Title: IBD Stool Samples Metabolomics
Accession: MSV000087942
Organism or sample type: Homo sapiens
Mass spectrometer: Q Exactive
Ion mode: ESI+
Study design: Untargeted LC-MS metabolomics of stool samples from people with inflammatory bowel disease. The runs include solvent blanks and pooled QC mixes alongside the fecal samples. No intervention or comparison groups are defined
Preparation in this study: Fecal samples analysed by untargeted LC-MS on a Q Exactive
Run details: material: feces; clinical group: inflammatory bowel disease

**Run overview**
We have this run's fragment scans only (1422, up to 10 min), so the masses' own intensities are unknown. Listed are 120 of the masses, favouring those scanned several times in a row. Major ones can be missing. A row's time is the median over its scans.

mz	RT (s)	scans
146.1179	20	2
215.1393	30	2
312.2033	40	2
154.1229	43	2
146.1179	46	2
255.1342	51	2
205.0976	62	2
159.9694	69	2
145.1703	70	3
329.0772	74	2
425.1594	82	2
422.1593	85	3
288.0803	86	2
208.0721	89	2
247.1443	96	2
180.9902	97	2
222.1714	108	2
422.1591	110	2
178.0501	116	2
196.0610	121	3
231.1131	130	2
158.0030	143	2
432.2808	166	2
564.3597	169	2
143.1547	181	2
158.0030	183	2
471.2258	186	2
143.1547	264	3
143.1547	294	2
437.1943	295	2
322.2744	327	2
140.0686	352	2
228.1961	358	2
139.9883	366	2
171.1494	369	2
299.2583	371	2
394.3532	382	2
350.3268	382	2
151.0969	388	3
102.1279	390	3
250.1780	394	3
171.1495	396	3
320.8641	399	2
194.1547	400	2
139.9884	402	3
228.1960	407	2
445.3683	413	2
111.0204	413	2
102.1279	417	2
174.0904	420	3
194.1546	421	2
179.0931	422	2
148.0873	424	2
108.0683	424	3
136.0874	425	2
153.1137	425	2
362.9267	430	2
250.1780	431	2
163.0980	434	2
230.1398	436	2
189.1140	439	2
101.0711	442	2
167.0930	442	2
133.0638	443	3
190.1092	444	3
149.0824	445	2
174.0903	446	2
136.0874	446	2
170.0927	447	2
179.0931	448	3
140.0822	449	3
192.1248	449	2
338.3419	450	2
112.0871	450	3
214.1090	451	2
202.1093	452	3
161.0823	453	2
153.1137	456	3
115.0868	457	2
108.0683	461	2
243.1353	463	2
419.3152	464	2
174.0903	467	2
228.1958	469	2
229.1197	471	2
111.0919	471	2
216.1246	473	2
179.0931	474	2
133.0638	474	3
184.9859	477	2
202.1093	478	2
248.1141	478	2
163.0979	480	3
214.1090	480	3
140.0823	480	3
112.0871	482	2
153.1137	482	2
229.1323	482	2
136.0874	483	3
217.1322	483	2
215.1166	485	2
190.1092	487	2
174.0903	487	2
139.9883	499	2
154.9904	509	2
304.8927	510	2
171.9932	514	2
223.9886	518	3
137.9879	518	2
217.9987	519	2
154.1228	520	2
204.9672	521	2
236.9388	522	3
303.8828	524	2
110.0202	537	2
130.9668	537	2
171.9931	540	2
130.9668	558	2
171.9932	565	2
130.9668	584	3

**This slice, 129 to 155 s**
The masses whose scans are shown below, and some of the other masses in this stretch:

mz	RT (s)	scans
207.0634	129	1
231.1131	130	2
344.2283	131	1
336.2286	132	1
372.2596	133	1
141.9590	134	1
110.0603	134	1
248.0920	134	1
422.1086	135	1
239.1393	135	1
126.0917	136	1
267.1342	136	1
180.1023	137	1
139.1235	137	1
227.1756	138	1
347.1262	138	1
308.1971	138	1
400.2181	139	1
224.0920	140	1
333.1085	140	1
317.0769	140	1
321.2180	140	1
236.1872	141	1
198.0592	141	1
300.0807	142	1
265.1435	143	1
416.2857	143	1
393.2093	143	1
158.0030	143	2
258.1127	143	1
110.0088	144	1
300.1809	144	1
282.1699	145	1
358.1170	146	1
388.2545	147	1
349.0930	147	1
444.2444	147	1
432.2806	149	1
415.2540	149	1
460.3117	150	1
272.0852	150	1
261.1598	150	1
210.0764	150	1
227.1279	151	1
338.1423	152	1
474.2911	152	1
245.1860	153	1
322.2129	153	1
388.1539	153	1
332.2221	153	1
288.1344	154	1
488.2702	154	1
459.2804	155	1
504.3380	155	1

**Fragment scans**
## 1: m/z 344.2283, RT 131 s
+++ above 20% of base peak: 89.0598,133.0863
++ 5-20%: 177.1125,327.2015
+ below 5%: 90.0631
Best structure, with high confidence: heptaethylene glycol, OCCOCCOCCOCCOCCOCCOCCO (C14H30O8, [M+NH4]+). (p = 0.96).
Candidates for C14H30O8 [M+NH4]+, with the chance of each: heptaethylene glycol, OCCOCCOCCOCCOCCOCCOCCO, p=0.96; other, p=0.04
Peak formulas, by exact mass: m/z 89.0598 C4H9O2+; m/z 133.0863 C6H13O3+; m/z 177.1125 C8H17O4+; m/z 327.2015 C14H31O8+ (loss of NH3)

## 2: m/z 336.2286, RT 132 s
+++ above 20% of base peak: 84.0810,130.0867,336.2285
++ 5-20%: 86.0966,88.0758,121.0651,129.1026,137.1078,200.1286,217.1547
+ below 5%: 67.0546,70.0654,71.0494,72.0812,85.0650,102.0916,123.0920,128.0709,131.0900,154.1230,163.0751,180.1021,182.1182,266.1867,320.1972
Ion C18H30N3O3+, likely [M+H]+ of C18H29N3O3; structure open. This scan alone may not settle the call. (p = 0.86).
Candidates for C18H29N3O3 [M+H]+, with the chance of each: CC(=O)NCCCCNCCCNC(=O)CCc1ccc(O)cc1 (in silico), p=0.18; other, p=0.82
Peak formulas, by exact mass: m/z 67.0546 C5H7+; m/z 70.0654 C4H8N+; m/z 71.0494 C4H7O+; m/z 72.0812 C4H10N+; m/z 84.0810 C5H10N+; m/z 85.0650 C5H9O+; m/z 86.0966 C5H12N+; m/z 88.0758 C4H10NO+; m/z 102.0916 C5H12NO+; m/z 121.0651 C8H9O+; m/z 123.0920 C7H11N2+; m/z 128.0709 C6H10NO2+; m/z 129.1026 C6H13N2O+; m/z 130.0867 C6H12NO2+; m/z 137.1078 C8H13N2+; m/z 154.1230 C9H16NO+; m/z 163.0751 C10H11O2+; m/z 180.1021 C10H14NO2+; m/z 182.1182 C10H16NO2+; m/z 200.1286 C10H18NO3+; m/z 217.1547 C10H21N2O3+; m/z 266.1867 C14H24N3O2+ (loss of C4H6O); m/z 320.1972 C17H26N3O3+ (loss of CH4); m/z 336.2285 precursor

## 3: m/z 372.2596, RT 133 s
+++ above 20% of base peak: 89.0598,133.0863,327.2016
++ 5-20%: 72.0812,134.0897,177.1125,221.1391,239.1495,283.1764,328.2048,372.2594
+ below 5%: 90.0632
Ion C16H38NO8+, likely [M+NH4]+ of C16H34O8; structure open. (p = 0.87). Likely class: Organooxygen compounds.
Peak formulas, by exact mass: m/z 89.0598 C4H9O2+; m/z 133.0863 C6H13O3+; m/z 177.1125 C8H17O4+; m/z 239.1495 C10H23O6+; m/z 283.1764 C12H27O7+ (loss of C4H11NO); m/z 327.2016 C14H31O8+ (loss of C2H7N); m/z 372.2594 precursor

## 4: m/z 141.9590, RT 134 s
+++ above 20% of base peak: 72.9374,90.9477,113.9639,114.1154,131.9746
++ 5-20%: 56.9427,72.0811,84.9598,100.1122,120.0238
Likely inorganic or metal-containing ion. (p = 0.80)

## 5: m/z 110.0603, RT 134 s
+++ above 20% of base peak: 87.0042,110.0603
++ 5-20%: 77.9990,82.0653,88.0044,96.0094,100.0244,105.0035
Ion formula C6H8NO+; adduct and structure open. This scan alone may not settle the call. Some main peaks are unassigned, so the spectrum may be mixed.

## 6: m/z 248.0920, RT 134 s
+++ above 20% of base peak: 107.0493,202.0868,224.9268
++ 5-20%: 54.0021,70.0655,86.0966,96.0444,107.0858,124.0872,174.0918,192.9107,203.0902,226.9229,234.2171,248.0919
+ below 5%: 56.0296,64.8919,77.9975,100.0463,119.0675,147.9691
Ion formula probably C13H14NO4+. (p = 0.78).
Peak formulas, by exact mass: m/z 70.0655 C4H8N+; m/z 77.9975 C4NO+; m/z 96.0444 C5H6NO+; m/z 107.0493 C7H7O+; m/z 107.0858 C8H11+; m/z 174.0918 C11H12NO+ (loss of C2H2O3); m/z 202.0868 C12H12NO2+ (loss of CH2O2); m/z 248.0919 precursor

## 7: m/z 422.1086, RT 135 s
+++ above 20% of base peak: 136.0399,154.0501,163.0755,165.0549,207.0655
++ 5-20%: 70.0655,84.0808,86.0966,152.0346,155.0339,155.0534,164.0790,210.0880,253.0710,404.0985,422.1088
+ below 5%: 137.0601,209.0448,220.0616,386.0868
Ion formula probably C19H20NO10+. (p = 0.55).
Peak formulas, by exact mass: m/z 70.0655 C4H8N+; m/z 84.0808 C5H10N+; m/z 86.0966 C5H12N+; m/z 136.0399 C7H6NO2+; m/z 137.0601 C8H9O2+; m/z 152.0346 C7H6NO3+; m/z 154.0501 C7H8NO3+; m/z 155.0339 C7H7O4+; m/z 163.0755 C10H11O2+; m/z 165.0549 C9H9O3+; m/z 207.0655 C11H11O4+; m/z 209.0448 C10H9O5+; m/z 220.0616 C11H10NO4+; m/z 253.0710 C12H13O6+; m/z 386.0868 C19H16NO8+ (loss of 2 H2O); m/z 404.0985 C19H18NO9+ (loss of H2O); m/z 422.1088 precursor

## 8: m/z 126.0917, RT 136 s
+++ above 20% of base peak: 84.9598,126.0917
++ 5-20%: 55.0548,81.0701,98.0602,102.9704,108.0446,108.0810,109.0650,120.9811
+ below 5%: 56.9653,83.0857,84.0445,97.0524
Ion formula C7H12NO+; adduct and structure open.

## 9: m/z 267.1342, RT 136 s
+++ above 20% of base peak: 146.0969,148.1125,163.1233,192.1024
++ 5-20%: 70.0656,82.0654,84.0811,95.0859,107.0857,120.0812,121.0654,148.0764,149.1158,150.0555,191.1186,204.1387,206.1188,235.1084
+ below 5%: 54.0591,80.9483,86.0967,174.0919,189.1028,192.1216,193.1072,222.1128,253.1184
Ion formula probably C13H19N2O4+. (p = 0.66).
Peak formulas, by exact mass: m/z 70.0656 C4H8N+; m/z 82.0654 C5H8N+; m/z 84.0811 C5H10N+; m/z 86.0967 C5H12N+; m/z 95.0859 C7H11+; m/z 107.0857 C8H11+; m/z 120.0812 C8H10N+; m/z 121.0654 C8H9O+; m/z 146.0969 C10H12N+; m/z 148.0764 C9H10NO+; m/z 148.1125 C10H14N+; m/z 150.0555 C8H8NO2+; m/z 163.1233 C10H15N2+; m/z 174.0919 C11H12NO+ (loss of C2H7NO3); m/z 189.1028 C11H13N2O+ (loss of C2H6O3); m/z 191.1186 C11H15N2O+ (loss of C2H4O3); m/z 192.1024 C11H14NO2+ (loss of C2H5NO2); m/z 206.1188 C12H16NO2+ (loss of CH3NO2); m/z 222.1128 C12H16NO3+ (loss of CH3NO); m/z 235.1084 C12H15N2O3+ (loss of CH4O); m/z 253.1184 C12H17N2O4+ (loss of CH2)

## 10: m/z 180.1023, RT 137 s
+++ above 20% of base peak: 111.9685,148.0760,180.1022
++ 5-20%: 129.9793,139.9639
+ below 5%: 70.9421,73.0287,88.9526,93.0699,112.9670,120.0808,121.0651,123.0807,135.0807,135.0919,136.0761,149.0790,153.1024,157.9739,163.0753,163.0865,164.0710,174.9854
Ion formula probably C10H14NO2+. This scan alone may not settle the call.

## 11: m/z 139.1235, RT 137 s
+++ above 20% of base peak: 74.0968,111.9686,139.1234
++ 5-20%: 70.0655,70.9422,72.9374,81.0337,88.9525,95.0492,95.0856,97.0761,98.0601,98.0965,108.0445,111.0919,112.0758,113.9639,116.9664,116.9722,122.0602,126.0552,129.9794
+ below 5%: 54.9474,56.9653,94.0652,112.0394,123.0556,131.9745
Ion formula probably C8H15N2+. The call may need more than this one scan. Some main peaks are unassigned, so the spectrum may be mixed.

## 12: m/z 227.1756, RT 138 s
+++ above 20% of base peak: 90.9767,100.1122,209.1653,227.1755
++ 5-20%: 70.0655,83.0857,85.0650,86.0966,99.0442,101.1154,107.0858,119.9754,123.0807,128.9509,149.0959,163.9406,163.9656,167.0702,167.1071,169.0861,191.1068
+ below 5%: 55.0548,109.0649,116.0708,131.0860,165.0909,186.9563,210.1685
Ion C12H23N2O2+, likely [M+H]+ of C12H22N2O2; structure open. (p = 0.78).
Peak formulas, by exact mass: m/z 55.0548 C4H7+; m/z 70.0655 C4H8N+; m/z 83.0857 C6H11+; m/z 85.0650 C5H9O+; m/z 86.0966 C5H12N+; m/z 99.0442 C5H7O2+; m/z 100.1122 C6H14N+; m/z 107.0858 C8H11+; m/z 109.0649 C7H9O+; m/z 116.0708 C5H10NO2+; m/z 123.0807 C8H11O+; m/z 131.0860 C10H11+; m/z 149.0959 C10H13O+; m/z 167.1071 C10H15O2+ (loss of C2H8N2); m/z 209.1653 C12H21N2O+ (loss of H2O); m/z 227.1755 precursor

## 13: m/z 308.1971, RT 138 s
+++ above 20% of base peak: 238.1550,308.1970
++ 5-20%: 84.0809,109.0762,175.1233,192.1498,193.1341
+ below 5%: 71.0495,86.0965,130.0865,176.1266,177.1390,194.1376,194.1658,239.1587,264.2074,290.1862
Ion formula probably C16H26N3O3+. This ion alone may not settle the call. (p = 0.66).
Peak formulas, by exact mass: m/z 71.0495 C4H7O+; m/z 84.0809 C5H10N+; m/z 86.0965 C5H12N+; m/z 109.0762 C6H9N2+; m/z 130.0865 C6H12NO2+; m/z 175.1233 C11H15N2+; m/z 177.1390 C11H17N2+; m/z 192.1498 C11H18N3+; m/z 193.1341 C11H17N2O+; m/z 194.1658 C11H20N3+; m/z 238.1550 C12H20N3O2+ (loss of C4H6O); m/z 264.2074 C15H26N3O+ (loss of CO2); m/z 290.1862 C16H24N3O2+ (loss of H2O); m/z 308.1970 precursor

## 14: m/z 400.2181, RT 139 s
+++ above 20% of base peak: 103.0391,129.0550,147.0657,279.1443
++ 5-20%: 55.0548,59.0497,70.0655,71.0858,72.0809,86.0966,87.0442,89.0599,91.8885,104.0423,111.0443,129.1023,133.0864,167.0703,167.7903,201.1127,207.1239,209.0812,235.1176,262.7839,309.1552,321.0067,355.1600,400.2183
Ion C16H34NO10+, likely [M+NH4]+ of C16H30O10; structure open. (p = 0.78).
Candidates for C16H30O10 [M+NH4]+, with the chance of each: COC(=O)CCOCCOCCOCCOCCOCCOCC(=O)O, p=0.10; CCOC(=O)COCCOCCOCCOCCOCCOCC(=O)O (in silico), p=0.07; other, p=0.83
Peak formulas, by exact mass: m/z 55.0548 C4H7+; m/z 59.0497 C3H7O+; m/z 71.0858 C5H11+; m/z 87.0442 C4H7O2+; m/z 89.0599 C4H9O2+; m/z 103.0391 C4H7O3+; m/z 111.0443 C6H7O2+; m/z 129.0550 C6H9O3+; m/z 133.0864 C6H13O3+; m/z 147.0657 C6H11O4+; m/z 167.0703 C9H11O3+; m/z 201.1127 C10H17O4+; m/z 207.1239 C9H19O5+; m/z 209.0812 C11H13O4+; m/z 235.1176 C10H19O6+; m/z 279.1443 C12H23O7+; m/z 309.1552 C13H25O8+ (loss of C3H9NO2); m/z 355.1600 C14H27O10+ (loss of C2H7N); m/z 400.2183 precursor

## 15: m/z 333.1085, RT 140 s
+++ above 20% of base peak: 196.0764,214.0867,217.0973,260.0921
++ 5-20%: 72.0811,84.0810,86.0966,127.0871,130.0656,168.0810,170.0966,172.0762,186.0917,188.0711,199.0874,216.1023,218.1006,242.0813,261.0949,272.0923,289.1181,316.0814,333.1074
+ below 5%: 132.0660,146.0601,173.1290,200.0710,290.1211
Likely metal adduct ion. (p = 0.56)

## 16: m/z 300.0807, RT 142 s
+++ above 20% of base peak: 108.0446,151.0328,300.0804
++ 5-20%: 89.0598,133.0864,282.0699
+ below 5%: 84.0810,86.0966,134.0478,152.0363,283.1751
Level 4: C15H13N3O2S | [M+H]+.
Peak formulas, by exact mass: m/z 108.0446 C6H6NO+; m/z 151.0328 C7H7N2S+; m/z 282.0699 C15H12N3OS+ (loss of H2O); m/z 300.0804 precursor

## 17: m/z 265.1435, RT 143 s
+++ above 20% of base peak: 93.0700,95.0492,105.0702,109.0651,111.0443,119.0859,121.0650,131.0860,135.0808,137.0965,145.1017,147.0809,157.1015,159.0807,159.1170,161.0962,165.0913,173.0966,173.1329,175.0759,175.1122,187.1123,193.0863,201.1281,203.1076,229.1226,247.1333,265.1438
Ion formula C15H21O4+; adduct and structure open. (p = 1.00).
Peak formulas, by exact mass: m/z 93.0700 C7H9+; m/z 95.0492 C6H7O+; m/z 105.0702 C8H9+; m/z 109.0651 C7H9O+; m/z 111.0443 C6H7O2+; m/z 119.0859 C9H11+; m/z 121.0650 C8H9O+; m/z 131.0860 C10H11+; m/z 135.0808 C9H11O+; m/z 137.0965 C9H13O+; m/z 145.1017 C11H13+; m/z 147.0809 C10H11O+; m/z 157.1015 C12H13+; m/z 159.0807 C11H11O+; m/z 159.1170 C12H15+; m/z 161.0962 C11H13O+; m/z 165.0913 C10H13O2+; m/z 173.0966 C12H13O+ (loss of C3H8O3); m/z 173.1329 C13H17+ (loss of C2H4O4); m/z 175.0759 C11H11O2+ (loss of C4H10O2); m/z 175.1122 C12H15O+ (loss of C3H6O3); m/z 187.1123 C13H15O+ (loss of C2H6O3); m/z 193.0863 C11H13O3+ (loss of C4H8O); m/z 201.1281 C14H17O+ (loss of CH2O2 + H2O); m/z 203.1076 C13H15O2+ (loss of C2H6O2); m/z 229.1226 C15H17O2+ (loss of 2 H2O); m/z 247.1333 C15H19O3+ (loss of H2O); m/z 265.1438 precursor

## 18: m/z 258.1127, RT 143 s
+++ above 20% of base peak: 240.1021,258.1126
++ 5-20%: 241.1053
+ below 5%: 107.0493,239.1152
Ion C15H16NO3+, likely [M+H]+ of C15H15NO3; structure open. (p = 0.75).
Candidates for C15H15NO3 [M+H]+, with the chance of each: N-[bis(4-methoxyphenyl)methylidene]hydroxylamine, COc1ccc(C(=NO)c2ccc(OC)cc2)cc1, p=0.13; other, p=0.87
Peak formulas, by exact mass: m/z 107.0493 C7H7O+; m/z 240.1021 C15H14NO2+ (loss of H2O); m/z 258.1126 precursor

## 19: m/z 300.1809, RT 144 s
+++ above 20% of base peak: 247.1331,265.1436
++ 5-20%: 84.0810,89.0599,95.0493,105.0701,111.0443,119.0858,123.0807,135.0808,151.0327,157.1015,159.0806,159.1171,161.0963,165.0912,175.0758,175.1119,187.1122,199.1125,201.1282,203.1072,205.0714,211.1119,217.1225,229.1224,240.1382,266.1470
Ion C15H26NO5+, likely [M+NH4]+ of C15H22O5; structure open. (p = 0.97).
Peak formulas, by exact mass: m/z 89.0599 C4H9O2+; m/z 95.0493 C6H7O+; m/z 105.0701 C8H9+; m/z 111.0443 C6H7O2+; m/z 119.0858 C9H11+; m/z 123.0807 C8H11O+; m/z 135.0808 C9H11O+; m/z 157.1015 C12H13+; m/z 159.0806 C11H11O+; m/z 159.1171 C12H15+; m/z 161.0963 C11H13O+; m/z 165.0912 C10H13O2+; m/z 175.1119 C12H15O+; m/z 187.1122 C13H15O+; m/z 199.1125 C14H15O+; m/z 201.1282 C14H17O+; m/z 203.1072 C13H15O2+; m/z 211.1119 C15H15O+; m/z 217.1225 C14H17O2+; m/z 229.1224 C15H17O2+; m/z 247.1331 C15H19O3+ (loss of 2 H2O + NH3); m/z 265.1436 C15H21O4+ (loss of H2O + NH3)

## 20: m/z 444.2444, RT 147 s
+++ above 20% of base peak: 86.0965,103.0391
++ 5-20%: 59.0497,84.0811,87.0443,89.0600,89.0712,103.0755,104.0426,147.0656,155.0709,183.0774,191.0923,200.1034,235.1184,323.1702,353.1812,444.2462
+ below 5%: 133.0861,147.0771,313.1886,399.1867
Ion formula C18H38NO11+; adduct and structure open. (p = 0.94).
Peak formulas, by exact mass: m/z 59.0497 C3H7O+; m/z 87.0443 C4H7O2+; m/z 89.0600 C4H9O2+; m/z 103.0391 C4H7O3+; m/z 103.0755 C5H11O2+; m/z 133.0861 C6H13O3+; m/z 147.0656 C6H11O4+; m/z 155.0709 C8H11O3+; m/z 191.0923 C8H15O5+; m/z 235.1184 C10H19O6+; m/z 323.1702 C14H27O8+; m/z 353.1812 C15H29O9+ (loss of C3H9NO2); m/z 399.1867 C16H31O11+ (loss of C2H7N); m/z 444.2462 precursor

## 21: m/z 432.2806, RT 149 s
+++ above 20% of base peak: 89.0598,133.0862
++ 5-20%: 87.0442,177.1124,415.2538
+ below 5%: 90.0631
Likely Nonaethylene glycol, OCCOCCOCCOCCOCCOCCOCCOCCOCCO (C18H38O10, [M+NH4]+). (p = 0.88). Likely class: Organooxygen compounds.
Candidates for C18H38O10 [M+NH4]+, with the chance of each: Nonaethylene glycol, OCCOCCOCCOCCOCCOCCOCCOCCOCCO, p=0.88; other, p=0.12
Peak formulas, by exact mass: m/z 87.0442 C4H7O2+; m/z 89.0598 C4H9O2+; m/z 133.0862 C6H13O3+; m/z 177.1124 C8H17O4+; m/z 415.2538 C18H39O10+ (loss of NH3)

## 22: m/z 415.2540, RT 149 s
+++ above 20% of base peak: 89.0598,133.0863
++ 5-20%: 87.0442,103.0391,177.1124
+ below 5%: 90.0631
Elutes with scan 21, and the two masses fit one molecule, C18H38O10, as [M+NH4]+ there and [M+H]+ here. C18H38O10, [M+H]+: Nonaethylene glycol or an isomer (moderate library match). C(COCCOCCOCCOCCO)OCCOCCOCCOCCO.
Peak formulas, by exact mass: m/z 87.0442 C4H7O2+; m/z 89.0598 C4H9O2+; m/z 133.0863 C6H13O3+; m/z 177.1124 C8H17O4+

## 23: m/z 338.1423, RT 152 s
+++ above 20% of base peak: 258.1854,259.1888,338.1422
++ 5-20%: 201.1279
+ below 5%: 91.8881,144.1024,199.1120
Ion C17H24NO4S+, likely [M+H]+ of C17H23NO4S; structure open. (p = 0.96).
Candidates for C17H23NO4S [M+H]+, with the chance of each: CN1CCC23CCCCC2C1Cc1ccc(OS(=O)(=O)O)cc13 (in silico), p=0.15; other, p=0.85
Peak formulas, by exact mass: m/z 144.1024 C7H14NO2+; m/z 199.1120 C14H15O+; m/z 201.1279 C14H17O+; m/z 258.1854 C17H24NO+ (loss of SO3); m/z 338.1422 precursor

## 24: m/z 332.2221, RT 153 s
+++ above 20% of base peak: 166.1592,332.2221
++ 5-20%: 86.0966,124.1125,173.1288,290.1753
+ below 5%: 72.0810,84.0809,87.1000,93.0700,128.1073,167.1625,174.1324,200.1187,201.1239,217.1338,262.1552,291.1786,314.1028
Ion C20H30NO3+, likely [M]+ of C20H30NO3; structure open. (p = 0.96). Likely class: Tropane alkaloids.
Peak formulas, by exact mass: m/z 72.0810 C4H10N+; m/z 84.0809 C5H10N+; m/z 86.0966 C5H12N+; m/z 93.0700 C7H9+; m/z 124.1125 C8H14N+; m/z 128.1073 C7H14NO+; m/z 166.1592 C11H20N+; m/z 290.1753 C17H24NO3+ (loss of C3H6); m/z 332.2221 precursor

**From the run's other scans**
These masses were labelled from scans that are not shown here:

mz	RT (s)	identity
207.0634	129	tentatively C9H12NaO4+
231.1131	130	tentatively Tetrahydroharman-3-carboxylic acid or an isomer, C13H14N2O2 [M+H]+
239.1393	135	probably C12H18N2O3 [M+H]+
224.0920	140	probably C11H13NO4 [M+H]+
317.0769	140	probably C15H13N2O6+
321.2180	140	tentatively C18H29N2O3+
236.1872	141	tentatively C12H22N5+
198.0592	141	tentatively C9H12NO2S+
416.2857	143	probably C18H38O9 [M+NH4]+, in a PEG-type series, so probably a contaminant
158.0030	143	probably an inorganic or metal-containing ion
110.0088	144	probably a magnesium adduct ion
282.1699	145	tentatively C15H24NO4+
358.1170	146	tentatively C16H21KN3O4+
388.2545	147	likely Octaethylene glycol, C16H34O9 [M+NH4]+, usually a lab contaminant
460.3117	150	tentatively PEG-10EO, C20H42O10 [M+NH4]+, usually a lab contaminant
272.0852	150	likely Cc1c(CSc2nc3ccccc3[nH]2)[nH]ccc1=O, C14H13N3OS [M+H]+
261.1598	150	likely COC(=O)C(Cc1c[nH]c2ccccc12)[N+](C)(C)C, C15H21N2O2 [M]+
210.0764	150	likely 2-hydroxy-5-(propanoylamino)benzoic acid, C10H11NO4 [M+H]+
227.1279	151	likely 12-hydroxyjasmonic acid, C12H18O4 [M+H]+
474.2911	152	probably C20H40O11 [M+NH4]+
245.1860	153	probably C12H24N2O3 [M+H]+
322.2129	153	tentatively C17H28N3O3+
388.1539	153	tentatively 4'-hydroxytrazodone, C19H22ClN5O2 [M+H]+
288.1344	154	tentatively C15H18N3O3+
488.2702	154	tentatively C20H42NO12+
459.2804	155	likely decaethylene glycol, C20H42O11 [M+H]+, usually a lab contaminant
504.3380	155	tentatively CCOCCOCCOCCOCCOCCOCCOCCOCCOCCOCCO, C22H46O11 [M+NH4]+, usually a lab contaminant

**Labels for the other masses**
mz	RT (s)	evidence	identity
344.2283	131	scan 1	heptaethylene glycol, C14H30O8 [M+NH4]+, usually a lab contaminant
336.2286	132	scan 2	probably C18H29N3O3 [M+H]+
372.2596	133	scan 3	probably C16H34O8 [M+NH4]+, in a PEG-type series, so probably a contaminant
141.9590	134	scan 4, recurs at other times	probably an inorganic or metal-containing ion (perhaps background, or a peak's tail)
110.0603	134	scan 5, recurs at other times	probably C6H8NO+ (the spectrum may be mixed) (perhaps background, or a peak's tail)
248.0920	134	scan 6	tentatively C13H14NO4+
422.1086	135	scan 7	tentatively C19H20NO10+
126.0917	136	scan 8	probably C7H12NO+
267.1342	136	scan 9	tentatively C13H19N2O4+
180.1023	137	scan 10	tentatively C10H14NO2+
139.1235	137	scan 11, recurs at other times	tentatively C8H15N2+ (the spectrum may be mixed) (perhaps background, or a peak's tail)
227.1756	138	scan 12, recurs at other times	probably C12H22N2O2 [M+H]+ (perhaps background, or a peak's tail)
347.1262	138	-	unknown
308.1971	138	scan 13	tentatively C16H26N3O3+
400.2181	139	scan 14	probably C16H30O10 [M+NH4]+
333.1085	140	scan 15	probably a metal adduct ion
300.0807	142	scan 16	probably C15H13N3O2S [M+H]+
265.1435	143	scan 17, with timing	probably [M+H-H2O]+ of the molecule that gives 300.1809 (C15H22O5)
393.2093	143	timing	probably [M+Na]+ of the molecule that gives 388.2545 (likely Octaethylene glycol), usually a lab contaminant
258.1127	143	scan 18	probably C15H15NO3 [M+H]+
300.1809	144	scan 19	probably C15H22O5 [M+NH4]+
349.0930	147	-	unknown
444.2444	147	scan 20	C18H38NO11+
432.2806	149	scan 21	likely Nonaethylene glycol, C18H38O10 [M+NH4]+, usually a lab contaminant
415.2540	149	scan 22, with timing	probably [M+H]+ of the molecule that gives 432.2806 (likely Nonaethylene glycol), usually a lab contaminant
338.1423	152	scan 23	probably C17H23NO4S [M+H]+
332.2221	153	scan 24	probably C20H30NO3 [M]+

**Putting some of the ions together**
- At 144 s, 2 masses probably come from one molecule, C15H22O5: 300.1809 [M+NH4]+ and 265.1435 [M+H-H2O]+.
- At 147 s, 2 masses probably come from one molecule, likely Octaethylene glycol (C16H34O9), usually a lab contaminant: 388.2545 [M+NH4]+ and 393.2093 [M+Na]+.
- At 149 s, 2 masses probably come from one molecule, likely Nonaethylene glycol (C18H38O10), usually a lab contaminant: 432.2806 [M+NH4]+ and 415.2540 [M+H]+.